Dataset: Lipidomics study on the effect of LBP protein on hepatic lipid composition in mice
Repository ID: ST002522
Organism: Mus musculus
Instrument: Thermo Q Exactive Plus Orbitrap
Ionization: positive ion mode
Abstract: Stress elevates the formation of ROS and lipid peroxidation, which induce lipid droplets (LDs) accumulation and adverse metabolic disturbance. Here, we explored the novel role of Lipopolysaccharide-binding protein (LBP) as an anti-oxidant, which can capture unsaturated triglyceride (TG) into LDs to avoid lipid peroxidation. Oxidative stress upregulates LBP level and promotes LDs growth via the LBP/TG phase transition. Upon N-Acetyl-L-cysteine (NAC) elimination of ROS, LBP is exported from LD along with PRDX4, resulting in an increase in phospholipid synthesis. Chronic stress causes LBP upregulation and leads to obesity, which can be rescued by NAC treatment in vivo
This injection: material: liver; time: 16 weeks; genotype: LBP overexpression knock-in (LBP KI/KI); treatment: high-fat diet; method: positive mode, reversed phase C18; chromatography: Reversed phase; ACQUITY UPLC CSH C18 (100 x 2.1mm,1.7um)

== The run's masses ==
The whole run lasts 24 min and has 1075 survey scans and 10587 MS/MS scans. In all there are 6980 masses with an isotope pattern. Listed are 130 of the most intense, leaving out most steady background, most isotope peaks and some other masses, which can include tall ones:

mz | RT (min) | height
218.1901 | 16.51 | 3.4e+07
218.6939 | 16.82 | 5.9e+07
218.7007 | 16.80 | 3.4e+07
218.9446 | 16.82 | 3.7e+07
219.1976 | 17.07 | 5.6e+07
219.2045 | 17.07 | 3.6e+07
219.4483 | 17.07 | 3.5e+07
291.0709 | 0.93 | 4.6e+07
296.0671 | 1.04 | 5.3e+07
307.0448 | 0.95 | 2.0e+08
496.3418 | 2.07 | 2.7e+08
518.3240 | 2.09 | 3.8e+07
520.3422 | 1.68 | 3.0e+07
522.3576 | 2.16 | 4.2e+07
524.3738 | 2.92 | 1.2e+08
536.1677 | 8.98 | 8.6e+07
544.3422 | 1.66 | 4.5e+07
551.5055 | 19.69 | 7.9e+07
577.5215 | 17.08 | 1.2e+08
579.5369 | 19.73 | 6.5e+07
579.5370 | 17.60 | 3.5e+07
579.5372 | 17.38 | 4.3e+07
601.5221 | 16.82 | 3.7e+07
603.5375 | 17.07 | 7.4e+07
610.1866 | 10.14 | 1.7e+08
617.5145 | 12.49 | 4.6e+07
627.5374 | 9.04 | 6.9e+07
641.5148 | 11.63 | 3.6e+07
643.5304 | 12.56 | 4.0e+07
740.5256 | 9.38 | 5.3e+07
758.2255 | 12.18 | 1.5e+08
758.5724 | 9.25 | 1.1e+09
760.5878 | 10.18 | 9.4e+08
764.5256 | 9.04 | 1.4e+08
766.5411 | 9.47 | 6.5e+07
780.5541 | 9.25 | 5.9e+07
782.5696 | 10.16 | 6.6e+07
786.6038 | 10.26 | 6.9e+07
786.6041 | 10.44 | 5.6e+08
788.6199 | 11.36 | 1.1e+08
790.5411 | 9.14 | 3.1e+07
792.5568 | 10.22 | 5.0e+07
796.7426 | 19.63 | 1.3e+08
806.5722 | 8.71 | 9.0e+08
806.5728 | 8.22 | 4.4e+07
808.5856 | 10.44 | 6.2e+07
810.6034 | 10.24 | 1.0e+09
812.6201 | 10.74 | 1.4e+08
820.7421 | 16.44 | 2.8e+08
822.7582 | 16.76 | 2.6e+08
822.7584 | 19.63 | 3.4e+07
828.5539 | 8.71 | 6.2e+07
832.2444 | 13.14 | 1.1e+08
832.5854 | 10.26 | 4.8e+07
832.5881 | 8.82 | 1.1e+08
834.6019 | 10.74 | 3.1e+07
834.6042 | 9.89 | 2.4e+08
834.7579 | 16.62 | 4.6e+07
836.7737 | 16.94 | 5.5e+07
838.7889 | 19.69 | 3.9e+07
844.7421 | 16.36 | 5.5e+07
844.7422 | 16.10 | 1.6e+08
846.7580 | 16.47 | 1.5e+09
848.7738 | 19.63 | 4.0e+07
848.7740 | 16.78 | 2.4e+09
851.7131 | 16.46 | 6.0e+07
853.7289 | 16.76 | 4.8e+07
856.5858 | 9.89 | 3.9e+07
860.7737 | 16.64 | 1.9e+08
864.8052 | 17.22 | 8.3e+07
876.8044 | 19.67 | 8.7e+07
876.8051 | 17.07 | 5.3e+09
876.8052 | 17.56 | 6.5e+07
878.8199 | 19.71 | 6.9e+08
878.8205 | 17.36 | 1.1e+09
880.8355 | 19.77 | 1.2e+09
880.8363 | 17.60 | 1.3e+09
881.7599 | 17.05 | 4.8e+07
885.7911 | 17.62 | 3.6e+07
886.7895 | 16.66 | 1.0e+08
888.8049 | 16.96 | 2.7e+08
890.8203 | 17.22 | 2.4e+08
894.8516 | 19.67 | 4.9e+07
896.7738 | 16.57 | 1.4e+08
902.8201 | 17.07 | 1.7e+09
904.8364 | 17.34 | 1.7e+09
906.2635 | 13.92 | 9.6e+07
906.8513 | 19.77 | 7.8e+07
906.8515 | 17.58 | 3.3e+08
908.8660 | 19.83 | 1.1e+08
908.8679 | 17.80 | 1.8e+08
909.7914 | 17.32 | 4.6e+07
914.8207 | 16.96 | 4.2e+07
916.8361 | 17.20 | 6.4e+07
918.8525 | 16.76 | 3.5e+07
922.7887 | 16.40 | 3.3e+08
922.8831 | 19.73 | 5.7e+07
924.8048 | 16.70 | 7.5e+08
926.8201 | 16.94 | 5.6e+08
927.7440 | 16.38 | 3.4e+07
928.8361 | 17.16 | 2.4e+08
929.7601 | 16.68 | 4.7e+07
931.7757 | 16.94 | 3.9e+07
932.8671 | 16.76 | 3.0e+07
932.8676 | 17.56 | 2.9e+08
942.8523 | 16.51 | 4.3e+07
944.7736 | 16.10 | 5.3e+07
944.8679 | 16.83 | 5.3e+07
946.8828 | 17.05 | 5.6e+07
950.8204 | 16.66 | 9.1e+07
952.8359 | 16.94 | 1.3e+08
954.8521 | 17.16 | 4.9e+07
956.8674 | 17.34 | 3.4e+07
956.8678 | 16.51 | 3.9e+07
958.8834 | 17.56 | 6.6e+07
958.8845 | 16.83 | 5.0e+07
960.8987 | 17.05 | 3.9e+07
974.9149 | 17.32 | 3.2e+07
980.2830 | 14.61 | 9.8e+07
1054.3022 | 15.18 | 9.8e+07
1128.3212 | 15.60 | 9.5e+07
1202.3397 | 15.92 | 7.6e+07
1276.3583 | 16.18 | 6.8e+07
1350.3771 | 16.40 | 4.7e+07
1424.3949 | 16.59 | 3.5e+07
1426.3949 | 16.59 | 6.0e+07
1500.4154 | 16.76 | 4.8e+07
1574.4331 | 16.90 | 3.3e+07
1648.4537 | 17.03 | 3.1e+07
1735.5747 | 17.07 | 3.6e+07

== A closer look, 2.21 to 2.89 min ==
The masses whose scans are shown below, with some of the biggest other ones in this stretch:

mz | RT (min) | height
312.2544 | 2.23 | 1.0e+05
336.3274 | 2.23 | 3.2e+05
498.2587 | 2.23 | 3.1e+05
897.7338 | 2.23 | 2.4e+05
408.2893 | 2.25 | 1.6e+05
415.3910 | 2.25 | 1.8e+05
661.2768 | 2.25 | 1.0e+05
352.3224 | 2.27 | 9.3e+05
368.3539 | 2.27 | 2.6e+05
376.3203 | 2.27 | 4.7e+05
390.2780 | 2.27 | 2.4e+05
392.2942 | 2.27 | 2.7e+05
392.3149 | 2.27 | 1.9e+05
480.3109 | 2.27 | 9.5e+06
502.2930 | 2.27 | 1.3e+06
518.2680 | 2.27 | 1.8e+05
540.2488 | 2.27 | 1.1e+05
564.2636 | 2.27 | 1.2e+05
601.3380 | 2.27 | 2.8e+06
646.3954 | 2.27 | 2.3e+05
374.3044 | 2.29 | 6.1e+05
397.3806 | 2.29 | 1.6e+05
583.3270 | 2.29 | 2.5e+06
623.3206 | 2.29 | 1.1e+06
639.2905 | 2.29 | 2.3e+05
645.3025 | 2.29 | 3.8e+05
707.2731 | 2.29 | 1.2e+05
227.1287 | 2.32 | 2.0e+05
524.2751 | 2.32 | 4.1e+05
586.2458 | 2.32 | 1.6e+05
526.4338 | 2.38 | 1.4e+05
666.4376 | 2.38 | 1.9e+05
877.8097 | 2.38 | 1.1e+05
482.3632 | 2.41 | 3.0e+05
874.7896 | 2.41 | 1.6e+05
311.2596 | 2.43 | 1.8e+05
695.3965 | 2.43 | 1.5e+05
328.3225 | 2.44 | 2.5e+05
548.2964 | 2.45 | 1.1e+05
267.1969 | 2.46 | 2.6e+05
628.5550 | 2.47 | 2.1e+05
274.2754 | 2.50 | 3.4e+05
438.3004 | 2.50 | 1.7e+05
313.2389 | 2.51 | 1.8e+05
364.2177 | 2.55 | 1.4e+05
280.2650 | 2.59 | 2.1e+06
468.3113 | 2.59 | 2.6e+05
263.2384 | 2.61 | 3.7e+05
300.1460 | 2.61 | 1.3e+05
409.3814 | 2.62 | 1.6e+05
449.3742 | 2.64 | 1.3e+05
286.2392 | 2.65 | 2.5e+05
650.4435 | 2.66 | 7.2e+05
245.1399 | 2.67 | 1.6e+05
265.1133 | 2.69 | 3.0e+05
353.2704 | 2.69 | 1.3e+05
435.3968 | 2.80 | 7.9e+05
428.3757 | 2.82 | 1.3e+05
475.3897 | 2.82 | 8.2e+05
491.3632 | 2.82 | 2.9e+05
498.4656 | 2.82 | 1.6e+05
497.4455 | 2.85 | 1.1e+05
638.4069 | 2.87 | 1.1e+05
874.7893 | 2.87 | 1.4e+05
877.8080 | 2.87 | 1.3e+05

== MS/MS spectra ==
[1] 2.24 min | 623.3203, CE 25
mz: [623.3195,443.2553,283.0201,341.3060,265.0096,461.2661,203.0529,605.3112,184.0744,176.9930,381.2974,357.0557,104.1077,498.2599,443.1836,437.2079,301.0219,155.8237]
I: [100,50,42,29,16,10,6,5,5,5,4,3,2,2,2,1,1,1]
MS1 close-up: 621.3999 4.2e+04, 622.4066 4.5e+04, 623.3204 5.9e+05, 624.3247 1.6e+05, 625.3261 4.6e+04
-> Probably LPI 18:0, C27H53O12P, as [M+Na]+.
Annotated peaks:
  623.3195 precursor
  605.3112 C27H51NaO11P+ (loss of H2O)
  461.2661 C21H43NaO7P+
  443.2553 C21H41NaO6P+
  265.0096 C6H11NaO8P+
  176.9930 C3H7NaO5P+

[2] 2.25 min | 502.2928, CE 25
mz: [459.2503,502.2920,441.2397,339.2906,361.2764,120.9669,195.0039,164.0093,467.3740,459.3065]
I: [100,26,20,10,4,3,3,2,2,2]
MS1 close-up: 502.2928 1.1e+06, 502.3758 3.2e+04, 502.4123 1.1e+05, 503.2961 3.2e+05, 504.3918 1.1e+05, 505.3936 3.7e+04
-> LPE 18:1, C23H46NO7P, [M+Na]+ (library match). Belongs to lysophosphatidylethanolamine.
Annotated peaks:
  502.2920 precursor
  459.2503 C21H41NaO7P+ (loss of C2H5N)
  441.2397 C21H39NaO6P+ (loss of C2H7NO)
  339.2906 C19H40NaO3+
  195.0039 C3H9NaO6P+
  164.0093 C2H8NNaO4P+

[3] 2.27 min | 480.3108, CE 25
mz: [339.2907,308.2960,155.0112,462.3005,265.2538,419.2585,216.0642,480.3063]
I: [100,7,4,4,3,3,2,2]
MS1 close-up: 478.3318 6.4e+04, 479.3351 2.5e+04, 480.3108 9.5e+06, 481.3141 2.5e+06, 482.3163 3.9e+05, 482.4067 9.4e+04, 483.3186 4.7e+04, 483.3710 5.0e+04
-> Elutes with scan 2, and the two masses fit one molecule, C23H46NO7P, as [M+Na]+ there and [M+H]+ here. [M+H]+ of LPE 18:1, C23H46NO7P (rule-based lipid annotation). Double-bond position and branching are not determined.
Annotated peaks:
  339.2907 C21H39O3+
  308.2960 C20H38NO+
  155.0112 C3H8O5P+

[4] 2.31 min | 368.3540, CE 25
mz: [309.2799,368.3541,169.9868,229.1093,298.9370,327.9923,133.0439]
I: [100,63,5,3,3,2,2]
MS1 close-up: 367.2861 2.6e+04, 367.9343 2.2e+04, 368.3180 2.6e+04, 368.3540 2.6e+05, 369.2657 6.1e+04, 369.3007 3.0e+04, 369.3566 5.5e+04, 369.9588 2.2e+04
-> Composition C23H46NO2+; not identified further.

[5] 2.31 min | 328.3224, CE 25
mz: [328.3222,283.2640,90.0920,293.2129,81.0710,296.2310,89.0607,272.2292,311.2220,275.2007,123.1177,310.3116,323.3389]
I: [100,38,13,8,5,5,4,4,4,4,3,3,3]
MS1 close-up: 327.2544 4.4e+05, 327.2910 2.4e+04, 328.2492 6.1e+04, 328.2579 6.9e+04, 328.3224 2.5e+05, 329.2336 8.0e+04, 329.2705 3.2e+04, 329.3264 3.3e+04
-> Tentative composition C20H42NO2+. The call may need more than this one scan.

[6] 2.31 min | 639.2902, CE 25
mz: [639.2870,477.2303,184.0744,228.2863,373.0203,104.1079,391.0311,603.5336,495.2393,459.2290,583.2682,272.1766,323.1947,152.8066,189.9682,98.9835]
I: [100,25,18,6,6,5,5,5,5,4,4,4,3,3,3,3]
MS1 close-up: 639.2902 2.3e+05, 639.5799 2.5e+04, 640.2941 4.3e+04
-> Mass differences fit C6H12O6 to 459.2290. Small ions: 104.1079 C5H14NO+. Often a marker: 104.1079 (choline); isomers are possible. Formula: undetermined. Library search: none.

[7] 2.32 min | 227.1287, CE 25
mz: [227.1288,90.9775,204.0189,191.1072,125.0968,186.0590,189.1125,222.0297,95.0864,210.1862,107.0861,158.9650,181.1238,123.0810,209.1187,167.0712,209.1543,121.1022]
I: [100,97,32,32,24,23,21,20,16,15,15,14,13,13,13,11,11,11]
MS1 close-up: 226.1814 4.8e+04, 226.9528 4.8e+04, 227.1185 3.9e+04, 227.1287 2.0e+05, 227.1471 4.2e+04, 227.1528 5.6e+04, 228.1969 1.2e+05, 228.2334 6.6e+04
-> Likely formula C12H18O4 ([M+H]+, ion C12H19O4+). The spectrum may be mixed.

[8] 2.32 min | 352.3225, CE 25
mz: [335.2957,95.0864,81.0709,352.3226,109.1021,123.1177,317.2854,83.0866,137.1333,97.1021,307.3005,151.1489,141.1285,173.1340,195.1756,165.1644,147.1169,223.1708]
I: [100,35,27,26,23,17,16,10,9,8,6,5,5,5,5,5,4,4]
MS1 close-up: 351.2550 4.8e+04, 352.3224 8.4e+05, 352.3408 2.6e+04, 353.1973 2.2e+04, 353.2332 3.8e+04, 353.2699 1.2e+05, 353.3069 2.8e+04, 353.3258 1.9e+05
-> Composition C22H42NO2+; not identified further.
Annotated peaks:
  352.3226 precursor
  317.2854 C22H37O+ (loss of H2O + NH3)
  223.1708 C14H23O2+
  195.1756 C13H23O+
  173.1340 C13H17+
  165.1644 C12H21+
  151.1489 C11H19+
  141.1285 C9H17O+
  137.1333 C10H17+
  123.1177 C9H15+
  109.1021 C8H13+
  97.1021 C7H13+
  95.0864 C7H11+
  83.0866 C6H11+
  81.0709 C6H9+

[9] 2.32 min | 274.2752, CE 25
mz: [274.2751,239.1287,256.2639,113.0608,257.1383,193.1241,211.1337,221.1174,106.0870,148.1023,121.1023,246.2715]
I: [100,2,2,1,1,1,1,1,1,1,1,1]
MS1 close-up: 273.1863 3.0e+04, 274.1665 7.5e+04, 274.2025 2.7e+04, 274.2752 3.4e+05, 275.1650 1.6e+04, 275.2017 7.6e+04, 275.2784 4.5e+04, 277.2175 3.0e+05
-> Composition C16H36NO2+; not identified further.

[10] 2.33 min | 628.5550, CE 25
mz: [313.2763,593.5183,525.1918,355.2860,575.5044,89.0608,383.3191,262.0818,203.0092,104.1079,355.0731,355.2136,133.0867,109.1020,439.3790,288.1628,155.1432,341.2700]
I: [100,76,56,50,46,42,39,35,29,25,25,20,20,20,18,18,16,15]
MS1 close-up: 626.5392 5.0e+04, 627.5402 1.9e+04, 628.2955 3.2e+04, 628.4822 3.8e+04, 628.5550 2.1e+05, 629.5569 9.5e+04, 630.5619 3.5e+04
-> Tentative composition C37H74NO6+. Class: Glycerolipids.
Annotated peaks:
  593.5183 C37H69O5+ (loss of H2O + NH3)
  383.3191 C23H43O4+
  355.2860 C21H39O4+
  341.2700 C20H37O4+
  313.2763 C19H37O3+
  109.1020 C8H13+

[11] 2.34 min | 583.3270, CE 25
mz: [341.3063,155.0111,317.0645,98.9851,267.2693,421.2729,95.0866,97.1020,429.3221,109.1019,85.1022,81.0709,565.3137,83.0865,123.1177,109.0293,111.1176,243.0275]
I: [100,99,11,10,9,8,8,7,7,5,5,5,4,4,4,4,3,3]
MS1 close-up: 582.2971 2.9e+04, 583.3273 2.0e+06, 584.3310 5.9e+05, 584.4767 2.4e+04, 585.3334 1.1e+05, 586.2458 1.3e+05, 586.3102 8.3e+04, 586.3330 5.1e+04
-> Tentative composition C27H52O11P+.
Annotated peaks:
  317.0645 C9H18O10P+
  155.0111 C3H8O5P+
  109.1019 C8H13+
  98.9851 H4O4P+
  97.1020 C7H13+
  95.0866 C7H11+
  85.1022 C6H13+
  81.0709 C6H9+

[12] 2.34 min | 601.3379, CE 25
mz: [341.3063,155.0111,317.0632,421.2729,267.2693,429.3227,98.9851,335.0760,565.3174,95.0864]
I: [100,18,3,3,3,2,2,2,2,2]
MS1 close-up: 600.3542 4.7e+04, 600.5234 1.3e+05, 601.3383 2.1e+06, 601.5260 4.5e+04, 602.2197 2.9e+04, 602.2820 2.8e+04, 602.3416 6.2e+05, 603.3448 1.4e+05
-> Elutes with scan 1, and the two masses fit one molecule, C27H53O12P, as [M+Na]+ there and [M+H]+ here. So this ion is probably C27H54O12P+.

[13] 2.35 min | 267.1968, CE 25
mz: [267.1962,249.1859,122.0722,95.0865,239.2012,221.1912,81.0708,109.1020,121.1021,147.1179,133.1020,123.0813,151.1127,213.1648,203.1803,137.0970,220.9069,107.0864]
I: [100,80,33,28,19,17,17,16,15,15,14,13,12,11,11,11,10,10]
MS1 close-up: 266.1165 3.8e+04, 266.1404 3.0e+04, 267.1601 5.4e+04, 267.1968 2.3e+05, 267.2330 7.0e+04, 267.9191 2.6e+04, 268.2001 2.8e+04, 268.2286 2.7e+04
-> Composition C16H27O3+; not identified further.
Annotated peaks:
  267.1962 precursor
  249.1859 C16H25O2+ (loss of H2O)
  221.1912 C15H25O+ (loss of CH2O2)
  213.1648 C16H21+ (loss of 3 H2O)
  203.1803 C15H23+ (loss of CH2O2 + H2O)
  151.1127 C10H15O+
  147.1179 C11H15+
  137.0970 C9H13O+
  133.1020 C10H13+
  123.0813 C8H11O+
  121.1021 C9H13+
  109.1020 C8H13+
  107.0864 C8H11+
  95.0865 C7H11+
  81.0708 C6H9+

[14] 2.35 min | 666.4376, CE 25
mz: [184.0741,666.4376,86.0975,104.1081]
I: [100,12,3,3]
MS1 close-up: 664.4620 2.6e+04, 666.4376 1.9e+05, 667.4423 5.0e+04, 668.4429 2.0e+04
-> Probably PC 25:1;O2, C33H64NO10P, as [M+H]+.
Annotated peaks:
  666.4376 precursor
  184.0741 C5H15NO4P+

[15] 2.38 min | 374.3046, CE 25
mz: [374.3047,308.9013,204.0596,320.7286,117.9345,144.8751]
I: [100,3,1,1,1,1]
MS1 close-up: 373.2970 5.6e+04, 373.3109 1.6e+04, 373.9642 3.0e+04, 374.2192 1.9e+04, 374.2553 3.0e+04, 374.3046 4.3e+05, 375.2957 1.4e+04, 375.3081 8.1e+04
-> Elutes with scan 8, and the two masses fit one molecule, C22H41NO2, as [M+H]+ there and [M+Na]+ here. That would make the ion C22H41NNaO2+.

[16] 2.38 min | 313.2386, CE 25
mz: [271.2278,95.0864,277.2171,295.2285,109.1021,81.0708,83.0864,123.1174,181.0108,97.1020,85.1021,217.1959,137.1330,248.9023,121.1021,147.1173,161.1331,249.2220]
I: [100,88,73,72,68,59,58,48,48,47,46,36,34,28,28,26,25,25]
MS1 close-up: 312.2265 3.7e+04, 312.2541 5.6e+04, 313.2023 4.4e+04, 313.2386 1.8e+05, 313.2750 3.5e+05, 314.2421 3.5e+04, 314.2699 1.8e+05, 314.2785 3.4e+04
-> Composition C18H33O4+; not identified further. The spectrum may be mixed.
Annotated peaks:
  295.2285 C18H31O3+ (loss of H2O)
  217.1959 C16H25+
  161.1331 C12H17+
  147.1173 C11H15+
  137.1330 C10H17+
  123.1174 C9H15+
  121.1021 C9H13+
  109.1021 C8H13+
  97.1020 C7H13+
  95.0864 C7H11+
  85.1021 C6H13+
  83.0864 C6H11+
  81.0708 C6H9+

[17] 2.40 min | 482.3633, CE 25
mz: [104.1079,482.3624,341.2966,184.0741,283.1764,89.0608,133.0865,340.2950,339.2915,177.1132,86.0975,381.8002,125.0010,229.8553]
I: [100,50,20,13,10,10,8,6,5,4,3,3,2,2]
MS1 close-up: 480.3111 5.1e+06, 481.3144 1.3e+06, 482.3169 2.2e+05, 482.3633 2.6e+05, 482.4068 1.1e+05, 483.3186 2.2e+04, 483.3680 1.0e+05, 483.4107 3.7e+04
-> A weak lead: LPC O-16:0, C24H52NO6P, [M+H]+. The spectrum may be mixed.
Annotated peaks:
  482.3624 precursor
  339.2915 C21H39O3+
  184.0741 C5H15NO4P+
  104.1079 C5H14NO+

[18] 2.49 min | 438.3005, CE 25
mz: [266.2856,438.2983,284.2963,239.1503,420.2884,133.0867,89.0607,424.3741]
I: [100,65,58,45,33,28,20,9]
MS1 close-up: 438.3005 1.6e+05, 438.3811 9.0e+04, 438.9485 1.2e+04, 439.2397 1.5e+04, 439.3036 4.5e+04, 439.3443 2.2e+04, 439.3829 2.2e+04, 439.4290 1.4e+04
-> Tentative: LPE O-16:1 (C21H44NO6P, [M+H]+). Compound class: ether lysophosphatidylethanolamine.
Annotated peaks:
  438.2983 precursor
  284.2963 C18H38NO+
  266.2856 C18H36N+

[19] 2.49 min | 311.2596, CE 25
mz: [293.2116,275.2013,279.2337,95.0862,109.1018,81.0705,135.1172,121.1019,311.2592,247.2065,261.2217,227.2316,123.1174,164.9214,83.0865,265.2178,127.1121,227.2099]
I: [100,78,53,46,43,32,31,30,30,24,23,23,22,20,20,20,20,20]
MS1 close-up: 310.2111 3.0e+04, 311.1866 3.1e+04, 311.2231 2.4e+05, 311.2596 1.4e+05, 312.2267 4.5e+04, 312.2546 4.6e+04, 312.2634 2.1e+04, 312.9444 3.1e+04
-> Tentative composition C19H35O3+. The call may need more than this one scan. The spectrum may be mixed.
Annotated peaks:
  311.2592 precursor
  279.2337 C18H31O2+ (loss of CH4O)
  265.2178 C17H29O2+ (loss of C2H6O)
  135.1172 C10H15+
  127.1121 C8H15O+
  123.1174 C9H15+
  121.1019 C9H13+
  109.1018 C8H13+
  95.0862 C7H11+
  83.0865 C6H11+
  81.0705 C6H9+

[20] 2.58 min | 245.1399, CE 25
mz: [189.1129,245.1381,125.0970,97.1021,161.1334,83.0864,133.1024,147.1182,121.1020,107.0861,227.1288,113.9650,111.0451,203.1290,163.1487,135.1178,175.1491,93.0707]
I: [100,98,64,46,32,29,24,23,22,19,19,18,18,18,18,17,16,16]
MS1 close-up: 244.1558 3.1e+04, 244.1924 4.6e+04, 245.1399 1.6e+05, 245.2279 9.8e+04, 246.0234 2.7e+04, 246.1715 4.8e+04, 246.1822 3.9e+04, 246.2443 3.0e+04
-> Composition C12H21O5+; not identified further.
Annotated peaks:
  245.1381 precursor
  227.1288 C12H19O4+ (loss of H2O)
  203.1290 C10H19O4+ (loss of C2H2O)
  189.1129 C9H17O4+ (loss of C3H4O)
  147.1182 C11H15+
  135.1178 C10H15+
  133.1024 C10H13+
  125.0970 C8H13O+
  121.1020 C9H13+
  111.0451 C6H7O2+
  107.0861 C8H11+
  97.1021 C7H13+
  93.0707 C7H9+
  83.0864 C6H11+

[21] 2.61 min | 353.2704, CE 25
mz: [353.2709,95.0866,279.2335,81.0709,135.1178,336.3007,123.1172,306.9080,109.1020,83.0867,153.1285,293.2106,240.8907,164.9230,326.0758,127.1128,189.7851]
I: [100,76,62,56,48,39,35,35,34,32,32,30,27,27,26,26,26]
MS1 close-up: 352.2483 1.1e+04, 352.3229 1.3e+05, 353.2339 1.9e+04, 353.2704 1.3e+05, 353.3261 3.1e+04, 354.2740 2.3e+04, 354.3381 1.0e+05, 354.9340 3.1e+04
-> Composition C21H37O4+; not identified further.
Annotated peaks:
  353.2709 precursor
  279.2335 C18H31O2+ (loss of C3H6O2)
  153.1285 C10H17O+
  135.1178 C10H15+
  127.1128 C8H15O+
  123.1172 C9H15+
  109.1020 C8H13+
  95.0866 C7H11+
  83.0867 C6H11+
  81.0709 C6H9+

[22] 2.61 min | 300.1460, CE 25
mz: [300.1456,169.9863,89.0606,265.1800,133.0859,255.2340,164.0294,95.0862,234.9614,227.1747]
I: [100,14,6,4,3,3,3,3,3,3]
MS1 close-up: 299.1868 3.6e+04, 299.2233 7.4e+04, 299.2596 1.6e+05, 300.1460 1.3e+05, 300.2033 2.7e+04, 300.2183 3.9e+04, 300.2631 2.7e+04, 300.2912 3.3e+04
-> Small ions: 95.0862 C7H11+, 89.0606 C4H9O2+. Often a marker: 89.0606 (polyethylene glycol unit); isomers are possible. Formula: undetermined. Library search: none. The spectrum may be mixed.

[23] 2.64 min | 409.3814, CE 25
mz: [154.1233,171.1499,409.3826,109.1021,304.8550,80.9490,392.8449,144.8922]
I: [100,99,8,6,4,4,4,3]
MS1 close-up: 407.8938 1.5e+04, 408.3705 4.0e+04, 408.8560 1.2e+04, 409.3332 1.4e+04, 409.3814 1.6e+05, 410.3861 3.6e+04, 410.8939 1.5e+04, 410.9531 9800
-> Likely formula C25H48N2O2 ([M+H]+, ion C25H49N2O2+).
Annotated peaks:
  409.3826 precursor
  171.1499 C9H19N2O+
  154.1233 C9H16NO+
  109.1021 C8H13+

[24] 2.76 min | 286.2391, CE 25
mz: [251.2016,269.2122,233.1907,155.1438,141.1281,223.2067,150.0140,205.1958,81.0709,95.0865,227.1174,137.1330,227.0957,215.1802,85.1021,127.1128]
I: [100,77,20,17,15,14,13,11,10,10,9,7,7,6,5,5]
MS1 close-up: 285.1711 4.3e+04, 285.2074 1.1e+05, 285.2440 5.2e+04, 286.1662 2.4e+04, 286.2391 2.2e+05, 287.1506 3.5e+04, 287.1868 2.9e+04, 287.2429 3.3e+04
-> Likely formula C16H28O3 ([M+NH4]+, ion C16H32NO3+).
Annotated peaks:
  269.2122 C16H29O3+ (loss of NH3)
  251.2016 C16H27O2+ (loss of H2O + NH3)
  223.2067 C15H27O+ (loss of CH5NO2)
  215.1802 C16H23+
  205.1958 C15H25+
  155.1438 C10H19O+
  141.1281 C9H17O+
  137.1330 C10H17+
  127.1128 C8H15O+
  95.0865 C7H11+
  85.1021 C6H13+
  81.0709 C6H9+

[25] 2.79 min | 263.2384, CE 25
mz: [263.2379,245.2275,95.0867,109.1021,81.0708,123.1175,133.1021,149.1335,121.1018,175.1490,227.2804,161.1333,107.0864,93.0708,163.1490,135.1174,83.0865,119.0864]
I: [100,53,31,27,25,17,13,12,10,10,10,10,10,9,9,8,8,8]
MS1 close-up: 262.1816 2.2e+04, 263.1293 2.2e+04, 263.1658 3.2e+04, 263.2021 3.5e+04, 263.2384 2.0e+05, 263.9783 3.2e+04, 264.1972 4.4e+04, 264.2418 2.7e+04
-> Composition C18H31O+; not identified further. Class: Fatty Acyls. May be an in-source fragment.
Annotated peaks:
  263.2379 precursor
  245.2275 C18H29+ (loss of H2O)
  175.1490 C13H19+ (loss of C5H12O)
  163.1490 C12H19+
  161.1333 C12H17+
  149.1335 C11H17+
  135.1174 C10H15+
  133.1021 C10H13+
  123.1175 C9H15+
  121.1018 C9H13+
  119.0864 C9H11+
  109.1021 C8H13+
  107.0864 C8H11+
  95.0867 C7H11+
  93.0708 C7H9+
  83.0865 C6H11+
  81.0708 C6H9+

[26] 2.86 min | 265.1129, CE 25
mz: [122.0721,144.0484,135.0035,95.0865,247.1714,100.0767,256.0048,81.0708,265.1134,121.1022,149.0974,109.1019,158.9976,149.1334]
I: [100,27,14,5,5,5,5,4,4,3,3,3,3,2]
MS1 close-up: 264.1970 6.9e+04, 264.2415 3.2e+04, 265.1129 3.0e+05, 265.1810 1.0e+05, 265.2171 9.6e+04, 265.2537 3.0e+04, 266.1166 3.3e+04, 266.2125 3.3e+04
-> Composition C12H17N4OS+; not identified further. Class: Diazines.
Annotated peaks:
  265.1134 precursor
  144.0484 C6H10NOS+
  122.0721 C6H8N3+
  100.0767 C5H10NO+
  95.0865 C7H11+

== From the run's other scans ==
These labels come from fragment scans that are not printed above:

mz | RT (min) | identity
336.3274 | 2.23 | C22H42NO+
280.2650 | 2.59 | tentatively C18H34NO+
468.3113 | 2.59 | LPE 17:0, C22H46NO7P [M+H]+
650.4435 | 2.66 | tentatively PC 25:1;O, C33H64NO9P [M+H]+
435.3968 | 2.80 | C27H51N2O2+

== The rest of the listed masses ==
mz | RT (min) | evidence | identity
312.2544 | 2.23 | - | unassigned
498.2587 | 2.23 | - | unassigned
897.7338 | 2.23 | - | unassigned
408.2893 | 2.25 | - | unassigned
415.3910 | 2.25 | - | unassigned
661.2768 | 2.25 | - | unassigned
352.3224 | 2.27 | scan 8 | C22H42NO2+, which with 374.3044 and 390.2780 fits [M+H]+ of C22H41NO2
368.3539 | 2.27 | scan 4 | probably C23H46NO2+
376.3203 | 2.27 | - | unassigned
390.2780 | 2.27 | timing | probably [M+K]+ of the molecule that gives 352.3224 (C22H41NO2)
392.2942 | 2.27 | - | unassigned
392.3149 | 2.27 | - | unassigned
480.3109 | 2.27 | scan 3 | LPE 18:1, C23H46NO7P [M+H]+
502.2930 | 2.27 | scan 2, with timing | probably [M+Na]+ of the molecule that gives 480.3109 (LPE 18:1)
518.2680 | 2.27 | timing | probably [M+K]+ of the molecule that gives 480.3109 (LPE 18:1)
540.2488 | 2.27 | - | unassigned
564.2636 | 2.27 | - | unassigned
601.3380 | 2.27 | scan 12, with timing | probably [M+H]+ of the molecule that gives 623.3206 (likely LPI 18:0)
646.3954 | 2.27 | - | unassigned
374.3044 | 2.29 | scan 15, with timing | probably [M+Na]+ of the molecule that gives 352.3224 (C22H41NO2)
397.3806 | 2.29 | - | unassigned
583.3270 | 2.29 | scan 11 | tentatively C27H52O11P+
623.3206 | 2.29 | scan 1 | likely LPI 18:0, C27H53O12P [M+Na]+
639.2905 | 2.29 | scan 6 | unassigned
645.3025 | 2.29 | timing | probably [M+2Na-H]+ of the molecule that gives 623.3206 (likely LPI 18:0)
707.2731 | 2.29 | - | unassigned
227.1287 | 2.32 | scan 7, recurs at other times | probably C12H18O4 [M+H]+ (the spectrum may be mixed) (perhaps background, or a peak's tail)
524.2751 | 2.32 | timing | probably [M+2Na-H]+ of the molecule that gives 480.3109 (LPE 18:1)
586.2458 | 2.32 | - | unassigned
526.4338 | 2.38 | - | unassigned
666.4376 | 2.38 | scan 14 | likely PC 25:1;O2, C33H64NO10P [M+H]+
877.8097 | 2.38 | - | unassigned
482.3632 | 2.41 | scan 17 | tentatively LPC O-16:0, C24H52NO6P [M+H]+ (the spectrum may be mixed)
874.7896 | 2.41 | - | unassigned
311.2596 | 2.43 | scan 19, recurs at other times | tentatively C19H35O3+ (the spectrum may be mixed) (perhaps background, or a peak's tail)
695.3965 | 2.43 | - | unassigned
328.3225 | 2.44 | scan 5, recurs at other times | tentatively C20H42NO2+ (perhaps background, or a peak's tail)
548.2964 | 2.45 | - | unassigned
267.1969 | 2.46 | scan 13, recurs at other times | C16H27O3+ (perhaps background, or a peak's tail)
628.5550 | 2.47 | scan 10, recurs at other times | tentatively C37H74NO6+ (perhaps background, or a peak's tail)
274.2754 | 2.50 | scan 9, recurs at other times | probably C16H36NO2+ (perhaps background, or a peak's tail)
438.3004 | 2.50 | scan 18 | tentatively LPE O-16:1 or an isomer, C21H44NO6P [M+H]+
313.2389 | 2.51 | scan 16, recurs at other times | C18H33O4+ (the spectrum may be mixed) (perhaps background, or a peak's tail)
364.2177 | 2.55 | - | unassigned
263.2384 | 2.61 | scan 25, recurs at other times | C18H31O+ (perhaps background, or a peak's tail)
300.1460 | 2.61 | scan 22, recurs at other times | unassigned (perhaps background, or a peak's tail)
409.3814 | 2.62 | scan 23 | probably C25H48N2O2 [M+H]+
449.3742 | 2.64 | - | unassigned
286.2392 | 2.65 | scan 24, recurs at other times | probably C16H28O3 [M+NH4]+ (perhaps background, or a peak's tail)
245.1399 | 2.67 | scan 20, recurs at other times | C12H21O5+ (perhaps background, or a peak's tail)
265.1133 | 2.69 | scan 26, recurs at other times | C12H17N4OS+ (perhaps background, or a peak's tail)
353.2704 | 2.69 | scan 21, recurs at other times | C21H37O4+ (perhaps background, or a peak's tail)
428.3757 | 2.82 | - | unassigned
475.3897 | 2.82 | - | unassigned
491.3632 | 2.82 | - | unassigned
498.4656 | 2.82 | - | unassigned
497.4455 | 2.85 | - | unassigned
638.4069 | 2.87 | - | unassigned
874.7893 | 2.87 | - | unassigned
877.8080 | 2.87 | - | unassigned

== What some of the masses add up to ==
- At 2.27 min, 4 masses probably come from one molecule, LPE 18:1 (C23H46NO7P): 480.3109 [M+H]+, 502.2930 [M+Na]+, 518.2680 [M+K]+ and 524.2751 [M+2Na-H]+.
- At 2.27 min, 3 masses probably come from one molecule, C22H41NO2: 352.3224 [M+H]+, 374.3044 [M+Na]+ and 390.2780 [M+K]+.
- At 2.29 min, 3 masses probably come from one molecule, likely LPI 18:0 (C27H53O12P): 623.3206 [M+Na]+, 601.3380 [M+H]+ and 645.3025 [M+2Na-H]+.